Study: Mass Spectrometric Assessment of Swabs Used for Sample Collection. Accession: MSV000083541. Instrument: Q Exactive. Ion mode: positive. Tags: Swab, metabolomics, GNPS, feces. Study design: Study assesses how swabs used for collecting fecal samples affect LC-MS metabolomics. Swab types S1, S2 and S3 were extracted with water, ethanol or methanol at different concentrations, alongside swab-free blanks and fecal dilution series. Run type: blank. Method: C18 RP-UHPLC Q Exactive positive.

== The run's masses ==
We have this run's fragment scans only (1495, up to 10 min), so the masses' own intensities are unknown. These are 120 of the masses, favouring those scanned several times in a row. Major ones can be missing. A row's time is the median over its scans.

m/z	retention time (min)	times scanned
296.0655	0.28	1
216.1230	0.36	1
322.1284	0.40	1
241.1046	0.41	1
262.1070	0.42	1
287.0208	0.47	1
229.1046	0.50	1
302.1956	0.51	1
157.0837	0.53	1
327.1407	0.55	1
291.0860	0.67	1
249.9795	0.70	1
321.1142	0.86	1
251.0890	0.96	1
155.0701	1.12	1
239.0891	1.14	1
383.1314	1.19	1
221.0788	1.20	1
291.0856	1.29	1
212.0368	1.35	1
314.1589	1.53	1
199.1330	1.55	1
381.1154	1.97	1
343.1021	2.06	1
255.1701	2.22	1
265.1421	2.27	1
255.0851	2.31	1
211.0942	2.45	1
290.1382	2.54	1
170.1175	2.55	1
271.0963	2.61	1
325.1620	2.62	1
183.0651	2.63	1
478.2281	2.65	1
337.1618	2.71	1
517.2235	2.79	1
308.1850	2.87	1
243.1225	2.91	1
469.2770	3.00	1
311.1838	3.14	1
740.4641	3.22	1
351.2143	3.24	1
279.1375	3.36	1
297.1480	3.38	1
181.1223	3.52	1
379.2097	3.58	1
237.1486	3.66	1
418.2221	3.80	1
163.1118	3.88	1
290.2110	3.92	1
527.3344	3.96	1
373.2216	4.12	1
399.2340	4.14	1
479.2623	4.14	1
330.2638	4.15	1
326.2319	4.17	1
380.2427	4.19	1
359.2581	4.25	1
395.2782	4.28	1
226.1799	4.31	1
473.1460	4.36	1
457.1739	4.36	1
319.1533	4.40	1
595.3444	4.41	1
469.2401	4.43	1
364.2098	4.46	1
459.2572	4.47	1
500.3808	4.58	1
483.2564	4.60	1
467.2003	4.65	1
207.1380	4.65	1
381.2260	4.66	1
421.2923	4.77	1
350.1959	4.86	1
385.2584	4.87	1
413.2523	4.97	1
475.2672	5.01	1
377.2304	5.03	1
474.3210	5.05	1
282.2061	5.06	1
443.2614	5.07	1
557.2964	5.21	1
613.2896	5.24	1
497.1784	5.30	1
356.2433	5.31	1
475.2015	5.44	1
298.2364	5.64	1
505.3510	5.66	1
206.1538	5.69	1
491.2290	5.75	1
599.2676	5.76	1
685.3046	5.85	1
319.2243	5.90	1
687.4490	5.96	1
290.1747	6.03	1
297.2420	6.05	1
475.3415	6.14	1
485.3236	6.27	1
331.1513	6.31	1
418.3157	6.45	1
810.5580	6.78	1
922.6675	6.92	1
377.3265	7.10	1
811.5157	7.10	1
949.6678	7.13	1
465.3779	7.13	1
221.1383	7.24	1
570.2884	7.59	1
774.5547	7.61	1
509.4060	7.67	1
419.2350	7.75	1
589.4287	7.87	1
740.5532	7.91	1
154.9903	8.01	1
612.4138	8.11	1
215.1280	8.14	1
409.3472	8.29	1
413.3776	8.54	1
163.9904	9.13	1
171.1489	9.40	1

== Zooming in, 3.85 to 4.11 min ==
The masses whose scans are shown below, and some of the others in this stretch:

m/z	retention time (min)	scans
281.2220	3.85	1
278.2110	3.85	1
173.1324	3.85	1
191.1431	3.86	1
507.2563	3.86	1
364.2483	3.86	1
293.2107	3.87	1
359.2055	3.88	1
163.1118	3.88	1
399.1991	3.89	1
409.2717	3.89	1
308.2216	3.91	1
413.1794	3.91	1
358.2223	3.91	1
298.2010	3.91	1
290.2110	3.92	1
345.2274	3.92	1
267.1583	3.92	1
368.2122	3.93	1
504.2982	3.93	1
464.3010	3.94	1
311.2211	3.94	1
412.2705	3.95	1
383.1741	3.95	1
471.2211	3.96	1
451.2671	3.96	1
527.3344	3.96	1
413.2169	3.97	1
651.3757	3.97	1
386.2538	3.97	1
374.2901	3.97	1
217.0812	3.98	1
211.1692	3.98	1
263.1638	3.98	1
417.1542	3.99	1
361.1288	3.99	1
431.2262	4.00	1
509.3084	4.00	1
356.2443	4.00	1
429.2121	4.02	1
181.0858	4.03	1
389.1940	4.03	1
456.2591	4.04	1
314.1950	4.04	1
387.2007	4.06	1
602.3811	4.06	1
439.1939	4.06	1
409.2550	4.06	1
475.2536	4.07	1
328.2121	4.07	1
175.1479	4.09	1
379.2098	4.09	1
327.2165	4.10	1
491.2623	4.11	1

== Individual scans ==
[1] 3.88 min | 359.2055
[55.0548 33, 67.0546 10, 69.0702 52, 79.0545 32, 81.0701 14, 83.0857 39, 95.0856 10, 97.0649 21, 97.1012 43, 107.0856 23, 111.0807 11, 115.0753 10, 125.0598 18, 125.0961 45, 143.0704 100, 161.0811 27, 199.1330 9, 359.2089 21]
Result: Best ion formula, uncertain: C18H31O7+. A better scan would help confirm this.
Peaks:
  55.0548: C4H7+
  67.0546: C5H7+
  69.0702: C5H9+
  79.0545: C6H7+
  81.0701: C6H9+
  83.0857: C6H11+
  95.0856: C7H11+
  97.0649: C6H9O+
  97.1012: C7H13+
  107.0856: C8H11+
  111.0807: C7H11O+
  115.0753: C6H11O2+
  125.0598: C7H9O2+
  143.0704: C7H11O3+
  161.0811: C7H13O4+ (C11H18O3 lost)
  199.1330: C11H19O3+ (C7H12O4 lost)
  359.2089: C18H31O7+ precursor

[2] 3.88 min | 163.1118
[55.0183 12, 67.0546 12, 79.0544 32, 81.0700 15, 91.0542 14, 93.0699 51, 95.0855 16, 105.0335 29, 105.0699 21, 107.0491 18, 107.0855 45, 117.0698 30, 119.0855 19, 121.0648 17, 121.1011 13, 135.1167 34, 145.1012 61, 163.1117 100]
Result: Ion formula C11H15O+; adduct and structure open.
Peaks:
  55.0183: C3H3O+ (C8H12 lost)
  67.0546: C5H7+ (C6H8O lost)
  79.0544: C6H7+ (C5H8O lost)
  81.0700: C6H9+ (C5H6O lost)
  91.0542: C7H7+ (C4H8O lost)
  93.0699: C7H9+ (C4H6O lost)
  95.0855: C7H11+ (C4H4O lost)
  105.0335: C7H5O+ (C4H10 lost)
  105.0699: C8H9+ (C3H6O lost)
  107.0491: C7H7O+ (C4H8 lost)
  107.0855: C8H11+ (C3H4O lost)
  117.0698: C9H9+ (C2H6O lost)
  119.0855: C9H11+ (C2H4O lost)
  121.0648: C8H9O+ (C3H6 lost)
  121.1011: C9H13+ (C2H2O lost)
  135.1167: C10H15+ (CO lost)
  145.1012: C11H13+ (H2O lost)
  163.1117: C11H15O+ precursor

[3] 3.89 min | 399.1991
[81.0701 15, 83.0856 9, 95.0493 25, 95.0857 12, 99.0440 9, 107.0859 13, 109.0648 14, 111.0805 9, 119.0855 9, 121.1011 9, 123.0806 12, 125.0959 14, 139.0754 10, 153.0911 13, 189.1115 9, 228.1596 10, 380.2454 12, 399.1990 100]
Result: Fragments with one fitting formula: 121.1011 C9H13+, 119.0855 C9H11+, 111.0805 C7H11O+, 109.0648 C7H9O+, 107.0859 C8H11+, 99.0440 C5H7O2+, 95.0857 C7H11+, 95.0493 C6H7O+, 83.0856 C6H11+, 81.0701 C6H9+.

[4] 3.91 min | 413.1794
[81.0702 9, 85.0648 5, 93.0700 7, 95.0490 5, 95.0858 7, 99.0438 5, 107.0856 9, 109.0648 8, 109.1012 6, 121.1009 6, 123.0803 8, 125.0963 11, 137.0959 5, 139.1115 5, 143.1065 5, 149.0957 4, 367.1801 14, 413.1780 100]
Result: Best ion formula, uncertain: C18H30NaO9+. A better scan would help confirm this.
Peaks:
  81.0702: C6H9+
  85.0648: C5H9O+
  93.0700: C7H9+
  95.0490: C6H7O+
  95.0858: C7H11+
  99.0438: C5H7O2+
  107.0856: C8H11+
  109.0648: C7H9O+
  109.1012: C8H13+
  121.1009: C9H13+
  137.0959: C9H13O+
  139.1115: C9H15O+
  143.1065: C8H15O2+
  149.0957: C10H13O+
  413.1780: C18H30NaO9+ precursor

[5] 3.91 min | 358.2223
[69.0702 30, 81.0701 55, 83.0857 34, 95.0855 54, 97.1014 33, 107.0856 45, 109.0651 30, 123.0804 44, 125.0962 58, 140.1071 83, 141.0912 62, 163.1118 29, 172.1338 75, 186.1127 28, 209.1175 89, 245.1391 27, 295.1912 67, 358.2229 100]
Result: Best ion formula, uncertain: C18H32NO6+.
Peaks:
  69.0702: C5H9+
  81.0701: C6H9+
  83.0857: C6H11+
  95.0855: C7H11+
  97.1014: C7H13+
  107.0856: C8H11+
  109.0651: C7H9O+
  140.1071: C8H14NO+
  141.0912: C8H13O2+
  163.1118: C11H15O+ (C7H17NO5 lost)
  172.1338: C9H18NO2+ (C9H14O4 lost)
  186.1127: C9H16NO3+ (C9H16O3 lost)
  209.1175: C12H17O3+ (C6H15NO3 lost)
  245.1391: C12H21O5+ (C6H11NO lost)
  295.1912: C17H27O4+ (CH5NO2 lost)
  358.2229: C18H32NO6+ precursor

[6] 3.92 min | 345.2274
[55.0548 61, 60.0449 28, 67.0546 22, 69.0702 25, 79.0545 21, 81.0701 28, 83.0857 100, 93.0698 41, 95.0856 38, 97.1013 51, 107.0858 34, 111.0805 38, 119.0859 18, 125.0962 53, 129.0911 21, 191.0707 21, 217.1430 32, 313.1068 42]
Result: Best ion formula, uncertain: C18H33O6+.
Peaks:
  55.0548: C4H7+
  67.0546: C5H7+
  69.0702: C5H9+
  79.0545: C6H7+
  81.0701: C6H9+
  83.0857: C6H11+
  93.0698: C7H9+
  95.0856: C7H11+
  97.1013: C7H13+
  107.0858: C8H11+
  111.0805: C7H11O+
  119.0859: C9H11+
  129.0911: C7H13O2+
  217.1430: C11H21O4+ (C7H12O2 lost)

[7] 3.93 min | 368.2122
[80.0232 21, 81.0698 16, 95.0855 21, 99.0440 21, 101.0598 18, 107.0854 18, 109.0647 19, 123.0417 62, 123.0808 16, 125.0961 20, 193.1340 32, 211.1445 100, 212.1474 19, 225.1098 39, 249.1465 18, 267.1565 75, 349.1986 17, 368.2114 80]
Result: Fragments with one fitting formula: 109.0647 C7H9O+, 107.0854 C8H11+, 101.0598 C5H9O2+, 99.0440 C5H7O2+, 95.0855 C7H11+, 81.0698 C6H9+.

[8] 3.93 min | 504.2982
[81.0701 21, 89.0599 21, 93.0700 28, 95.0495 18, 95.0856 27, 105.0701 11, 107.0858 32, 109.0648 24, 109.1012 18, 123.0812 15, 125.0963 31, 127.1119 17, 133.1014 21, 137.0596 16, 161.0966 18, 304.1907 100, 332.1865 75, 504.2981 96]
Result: Fragments with one fitting formula: 133.1014 C10H13+, 127.1119 C8H15O+, 109.1012 C8H13+, 109.0648 C7H9O+, 107.0858 C8H11+, 105.0701 C8H9+, 95.0856 C7H11+, 95.0495 C6H7O+, 93.0700 C7H9+, 89.0599 C4H9O2+, 81.0701 C6H9+. Possible markers: 89.0599 (polyethylene glycol unit).

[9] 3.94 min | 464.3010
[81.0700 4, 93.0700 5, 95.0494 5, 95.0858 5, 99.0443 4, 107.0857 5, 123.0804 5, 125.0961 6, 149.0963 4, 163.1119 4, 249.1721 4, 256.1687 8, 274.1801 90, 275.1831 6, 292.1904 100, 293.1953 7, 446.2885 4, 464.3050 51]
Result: Ranked ion formulas (unconfirmed): C26H42NO6+ 0.89. If C26H42NO6+: fragment formulas: 292.1904 C17H26NO3+, 274.1801 C17H24NO2+, 256.1687 C17H22NO+, 149.0963 C10H13O+, 107.0857 C8H11+, 95.0858 C7H11+, 95.0494 C6H7O+, 93.0700 C7H9+, 81.0700 C6H9+.

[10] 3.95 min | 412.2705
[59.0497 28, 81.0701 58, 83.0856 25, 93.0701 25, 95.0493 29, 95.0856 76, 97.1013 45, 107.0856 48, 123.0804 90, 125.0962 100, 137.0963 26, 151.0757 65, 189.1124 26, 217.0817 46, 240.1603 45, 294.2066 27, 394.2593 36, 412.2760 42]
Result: Precursor loses H2O to 394.2593. Ranked ion formulas (unconfirmed): C22H38NO6+ 0.69. If right, neutral C22H37NO6, [M+H]+. If C22H38NO6+: peaks explained: 394.2593 C22H36NO5+, 294.2066 C17H28NO3+, 240.1603 C13H22NO3+, 189.1124 C9H17O4+, 151.0757 C9H11O2+, 137.0963 C9H13O+, 107.0856 C8H11+, 97.1013 C7H13+, 95.0856 C7H11+, 95.0493 C6H7O+, 93.0701 C7H9+, 83.0856 C6H11+, 81.0701 C6H9+, 59.0497 C3H7O+.

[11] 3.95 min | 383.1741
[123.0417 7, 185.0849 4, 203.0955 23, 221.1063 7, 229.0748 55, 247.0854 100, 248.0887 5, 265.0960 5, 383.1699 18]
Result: Unassigned.

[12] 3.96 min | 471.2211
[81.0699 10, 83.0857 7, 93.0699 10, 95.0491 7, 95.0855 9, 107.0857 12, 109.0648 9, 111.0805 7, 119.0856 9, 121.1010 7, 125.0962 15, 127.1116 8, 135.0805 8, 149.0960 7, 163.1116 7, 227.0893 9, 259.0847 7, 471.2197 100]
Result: Fragments with one fitting formula: 163.1116 C11H15O+, 149.0960 C10H13O+, 135.0805 C9H11O+, 127.1116 C8H15O+, 121.1010 C9H13+, 119.0856 C9H11+, 111.0805 C7H11O+, 109.0648 C7H9O+, 107.0857 C8H11+, 95.0855 C7H11+, 95.0491 C6H7O+, 93.0699 C7H9+, 83.0857 C6H11+, 81.0699 C6H9+.

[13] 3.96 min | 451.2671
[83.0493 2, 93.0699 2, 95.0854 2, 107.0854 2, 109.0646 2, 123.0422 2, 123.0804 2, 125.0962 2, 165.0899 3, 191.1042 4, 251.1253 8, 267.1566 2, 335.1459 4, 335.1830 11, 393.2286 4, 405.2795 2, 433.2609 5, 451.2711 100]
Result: Fragments with one fitting formula: 109.0646 C7H9O+, 107.0854 C8H11+, 95.0854 C7H11+, 93.0699 C7H9+, 83.0493 C5H7O+.

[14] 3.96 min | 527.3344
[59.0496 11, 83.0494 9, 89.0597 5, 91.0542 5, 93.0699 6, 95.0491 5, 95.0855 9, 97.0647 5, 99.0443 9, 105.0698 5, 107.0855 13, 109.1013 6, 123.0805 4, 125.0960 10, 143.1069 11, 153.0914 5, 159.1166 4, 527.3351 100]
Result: Best ion formula, uncertain: C30H48NaO6+. A better scan would help confirm this.
Peaks:
  59.0496: C3H7O+
  83.0494: C5H7O+
  91.0542: C7H7+
  93.0699: C7H9+
  95.0491: C6H7O+
  95.0855: C7H11+
  97.0647: C6H9O+
  99.0443: C5H7O2+
  105.0698: C8H9+
  107.0855: C8H11+
  109.1013: C8H13+
  143.1069: C8H15O2+
  153.0914: C9H13O2+
  159.1166: C12H15+
  527.3351: C30H48NaO6+ precursor

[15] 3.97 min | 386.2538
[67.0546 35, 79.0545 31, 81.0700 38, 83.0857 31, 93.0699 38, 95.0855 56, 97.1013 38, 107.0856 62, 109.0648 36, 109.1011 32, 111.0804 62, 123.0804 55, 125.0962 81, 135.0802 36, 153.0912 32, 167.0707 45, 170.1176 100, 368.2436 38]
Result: Ion formula C20H36NO6+; adduct and structure open.
Peaks:
  67.0546: C5H7+
  79.0545: C6H7+
  81.0700: C6H9+
  83.0857: C6H11+
  93.0699: C7H9+
  95.0855: C7H11+
  97.1013: C7H13+
  107.0856: C8H11+
  109.0648: C7H9O+
  109.1011: C8H13+
  111.0804: C7H11O+
  135.0802: C9H11O+
  153.0912: C9H13O2+
  167.0707: C9H11O3+
  170.1176: C9H16NO2+
  368.2436: C20H34NO5+ (H2O lost)

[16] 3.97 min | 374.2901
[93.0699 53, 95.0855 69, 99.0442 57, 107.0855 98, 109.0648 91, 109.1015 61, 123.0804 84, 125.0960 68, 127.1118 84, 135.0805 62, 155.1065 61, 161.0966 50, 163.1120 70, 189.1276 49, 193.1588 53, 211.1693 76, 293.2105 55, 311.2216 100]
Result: Formula only (level 4): ion C20H40NO5+; adduct uncertain.
Peaks:
  93.0699: C7H9+
  95.0855: C7H11+
  99.0442: C5H7O2+
  107.0855: C8H11+
  109.0648: C7H9O+
  109.1015: C8H13+
  127.1118: C8H15O+
  135.0805: C9H11O+
  155.1065: C9H15O2+
  161.0966: C11H13O+
  163.1120: C11H15O+
  189.1276: C13H17O+
  193.1588: C13H21O+
  211.1693: C13H23O2+ (C7H17NO3 lost)
  293.2105: C18H29O3+
  311.2216: C18H31O4+

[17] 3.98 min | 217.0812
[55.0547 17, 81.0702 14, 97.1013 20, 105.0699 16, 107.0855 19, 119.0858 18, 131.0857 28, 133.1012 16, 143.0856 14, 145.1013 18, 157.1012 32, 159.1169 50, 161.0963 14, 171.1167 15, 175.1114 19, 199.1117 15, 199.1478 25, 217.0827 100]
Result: Fragments with one fitting formula: 157.1012 C12H13+, 143.0856 C11H11+, 131.0857 C10H11+, 105.0699 C8H9+, 55.0547 C4H7+.

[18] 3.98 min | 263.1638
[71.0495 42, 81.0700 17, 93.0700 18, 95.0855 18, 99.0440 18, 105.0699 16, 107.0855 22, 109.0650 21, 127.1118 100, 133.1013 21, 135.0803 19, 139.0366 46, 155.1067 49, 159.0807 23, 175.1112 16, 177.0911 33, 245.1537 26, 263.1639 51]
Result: Ion formula C16H23O3+; adduct and structure open.
Peaks:
  71.0495: C4H7O+ (C12H16O2 lost)
  81.0700: C6H9+ (C10H14O3 lost)
  93.0700: C7H9+ (C9H14O3 lost)
  95.0855: C7H11+ (C9H12O3 lost)
  99.0440: C5H7O2+ (C11H16O lost)
  105.0699: C8H9+ (C8H14O3 lost)
  107.0855: C8H11+ (C8H12O3 lost)
  109.0650: C7H9O+ (C9H14O2 lost)
  127.1118: C8H15O+ (C8H8O2 lost)
  133.1013: C10H13+ (C6H10O3 lost)
  135.0803: C9H11O+ (C7H12O2 lost)
  155.1067: C9H15O2+ (C7H8O lost)
  159.0807: C11H11O+ (C5H12O2 lost)
  175.1112: C12H15O+ (C4H8O2 lost)
  177.0911: C11H13O2+ (C5H10O lost)
  245.1537: C16H21O2+ (H2O lost)
  263.1639: C16H23O3+ precursor

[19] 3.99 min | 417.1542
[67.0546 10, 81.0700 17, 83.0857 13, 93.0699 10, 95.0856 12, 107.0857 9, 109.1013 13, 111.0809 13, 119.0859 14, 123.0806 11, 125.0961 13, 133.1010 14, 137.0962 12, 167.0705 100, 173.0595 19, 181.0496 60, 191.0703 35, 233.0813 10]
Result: Ion formula C22H25O8+; adduct and structure open.
Peaks:
  67.0546: C5H7+
  81.0700: C6H9+
  83.0857: C6H11+
  93.0699: C7H9+
  95.0856: C7H11+
  107.0857: C8H11+
  109.1013: C8H13+
  111.0809: C7H11O+
  119.0859: C9H11+
  133.1010: C10H13+
  137.0962: C9H13O+
  167.0705: C9H11O3+
  173.0595: C11H9O2+
  181.0496: C9H9O4+
  191.0703: C11H11O3+
  233.0813: C13H13O4+ (C9H12O4 lost)

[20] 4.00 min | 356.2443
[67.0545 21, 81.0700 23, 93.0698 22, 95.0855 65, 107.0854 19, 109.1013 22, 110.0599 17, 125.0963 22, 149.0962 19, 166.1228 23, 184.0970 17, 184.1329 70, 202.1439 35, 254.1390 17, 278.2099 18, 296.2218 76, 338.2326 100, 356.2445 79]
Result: Best ion formula, uncertain: C19H34NO5+.
Peaks:
  67.0545: C5H7+
  81.0700: C6H9+
  93.0698: C7H9+
  95.0855: C7H11+
  107.0854: C8H11+
  109.1013: C8H13+
  110.0599: C6H8NO+
  149.0962: C10H13O+
  166.1228: C10H16NO+ (C9H18O4 lost)
  184.0970: C9H14NO3+ (C10H20O2 lost)
  184.1329: C10H18NO2+ (C9H16O3 lost)
  202.1439: C10H20NO3+ (C9H14O2 lost)
  254.1390: C13H20NO4+ (C6H14O lost)
  296.2218: C17H30NO3+ (C2H4O2 lost)
  338.2326: C19H32NO4+ (H2O lost)
  356.2445: C19H34NO5+ precursor

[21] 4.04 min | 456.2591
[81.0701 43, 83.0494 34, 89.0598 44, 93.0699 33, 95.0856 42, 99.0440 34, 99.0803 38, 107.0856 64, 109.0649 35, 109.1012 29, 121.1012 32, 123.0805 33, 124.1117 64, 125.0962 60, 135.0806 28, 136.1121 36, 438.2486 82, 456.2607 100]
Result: Best ion formula, uncertain: C23H38NO8+.
Peaks:
  81.0701: C6H9+
  83.0494: C5H7O+
  89.0598: C4H9O2+
  93.0699: C7H9+
  95.0856: C7H11+
  99.0440: C5H7O2+
  99.0803: C6H11O+
  107.0856: C8H11+
  109.0649: C7H9O+
  109.1012: C8H13+
  121.1012: C9H13+
  124.1117: C8H14N+
  135.0806: C9H11O+
  136.1121: C9H14N+
  438.2486: C23H36NO7+ (H2O lost)
  456.2607: C23H38NO8+ precursor

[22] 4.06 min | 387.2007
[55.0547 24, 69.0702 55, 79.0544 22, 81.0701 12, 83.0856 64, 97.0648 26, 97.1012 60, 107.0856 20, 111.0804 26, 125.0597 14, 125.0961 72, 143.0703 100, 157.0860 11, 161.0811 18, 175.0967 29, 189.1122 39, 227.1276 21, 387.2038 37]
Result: Ion formula C19H31O8+; adduct and structure open.
Peaks:
  55.0547: C4H7+
  69.0702: C5H9+
  79.0544: C6H7+
  81.0701: C6H9+
  83.0856: C6H11+
  97.0648: C6H9O+
  97.1012: C7H13+
  107.0856: C8H11+
  111.0804: C7H11O+
  125.0597: C7H9O2+
  143.0703: C7H11O3+
  157.0860: C8H13O3+
  161.0811: C7H13O4+
  175.0967: C8H15O4+
  189.1122: C9H17O4+ (C10H14O4 lost)
  227.1276: C12H19O4+ (C7H12O4 lost)
  387.2038: C19H31O8+ precursor

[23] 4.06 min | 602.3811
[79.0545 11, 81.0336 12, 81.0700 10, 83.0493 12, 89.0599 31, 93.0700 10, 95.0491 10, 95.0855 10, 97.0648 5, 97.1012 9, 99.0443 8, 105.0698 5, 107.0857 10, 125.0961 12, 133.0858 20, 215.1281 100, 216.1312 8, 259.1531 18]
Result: Ranked ion formulas (unconfirmed): C31H57NO8P+ 0.57. If right, neutral C31H56NO8P, [M+H]+. If C31H57NO8P+: fragments: 259.1531 C13H23O5+, 215.1281 C11H19O4+, 107.0857 C8H11+, 105.0698 C8H9+, 99.0443 C5H7O2+, 97.1012 C7H13+, 97.0648 C6H9O+, 95.0855 C7H11+, 95.0491 C6H7O+, 93.0700 C7H9+, 83.0493 C5H7O+, 81.0700 C6H9+, 81.0336 C5H5O+, 79.0545 C6H7+.

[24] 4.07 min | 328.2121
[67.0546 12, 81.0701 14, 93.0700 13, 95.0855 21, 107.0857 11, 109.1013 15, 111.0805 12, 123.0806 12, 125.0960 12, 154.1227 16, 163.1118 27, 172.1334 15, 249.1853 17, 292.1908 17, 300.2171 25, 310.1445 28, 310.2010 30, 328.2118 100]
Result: Best ion formula, uncertain: C17H30NO5+.
Peaks:
  67.0546: C5H7+
  81.0701: C6H9+
  93.0700: C7H9+
  95.0855: C7H11+
  107.0857: C8H11+
  109.1013: C8H13+
  111.0805: C7H11O+
  154.1227: C9H16NO+ (C8H14O4 lost)
  163.1118: C11H15O+ (C6H15NO4 lost)
  172.1334: C9H18NO2+ (C8H12O3 lost)
  249.1853: C16H25O2+ (CH5NO3 lost)
  292.1908: C17H26NO3+ (2 H2O lost)
  300.2171: C16H30NO4+ (CO lost)
  310.2010: C17H28NO4+ (H2O lost)
  328.2118: C17H30NO5+ precursor

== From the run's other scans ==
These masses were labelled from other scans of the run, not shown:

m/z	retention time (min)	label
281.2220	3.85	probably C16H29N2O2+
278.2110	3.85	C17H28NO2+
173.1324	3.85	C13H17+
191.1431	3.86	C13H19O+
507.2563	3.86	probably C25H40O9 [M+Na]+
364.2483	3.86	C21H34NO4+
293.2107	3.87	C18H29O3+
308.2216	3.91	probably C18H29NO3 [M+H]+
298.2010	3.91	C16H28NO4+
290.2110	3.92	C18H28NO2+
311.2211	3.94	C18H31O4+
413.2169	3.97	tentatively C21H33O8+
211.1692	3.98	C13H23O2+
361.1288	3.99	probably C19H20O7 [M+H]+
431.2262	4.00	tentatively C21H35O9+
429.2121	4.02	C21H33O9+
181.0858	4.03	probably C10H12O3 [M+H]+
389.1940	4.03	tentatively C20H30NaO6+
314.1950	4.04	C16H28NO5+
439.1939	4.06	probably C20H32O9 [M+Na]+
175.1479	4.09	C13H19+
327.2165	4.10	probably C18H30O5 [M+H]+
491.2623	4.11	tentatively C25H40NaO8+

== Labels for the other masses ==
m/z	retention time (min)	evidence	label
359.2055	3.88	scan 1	tentatively C18H31O7+
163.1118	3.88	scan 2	C11H15O+
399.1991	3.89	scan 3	no label
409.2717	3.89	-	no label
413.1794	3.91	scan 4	tentatively C18H30NaO9+
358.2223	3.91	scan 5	tentatively C18H32NO6+
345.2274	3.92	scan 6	tentatively C18H33O6+
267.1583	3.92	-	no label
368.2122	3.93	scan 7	no label
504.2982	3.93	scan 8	no label
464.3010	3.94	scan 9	no label
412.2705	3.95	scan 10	no label
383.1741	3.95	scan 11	no label
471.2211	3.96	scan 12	no label
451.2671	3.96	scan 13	no label
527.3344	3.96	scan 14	tentatively C30H48NaO6+
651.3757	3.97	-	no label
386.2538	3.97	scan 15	C20H36NO6+
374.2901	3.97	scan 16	C20H40NO5+
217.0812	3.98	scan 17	no label
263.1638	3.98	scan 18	C16H23O3+
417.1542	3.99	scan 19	C22H25O8+
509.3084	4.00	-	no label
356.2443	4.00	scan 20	tentatively C19H34NO5+
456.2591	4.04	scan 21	tentatively C23H38NO8+
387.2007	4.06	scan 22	C19H31O8+
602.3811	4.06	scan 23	no label
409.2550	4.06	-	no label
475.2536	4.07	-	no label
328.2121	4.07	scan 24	tentatively C17H30NO5+
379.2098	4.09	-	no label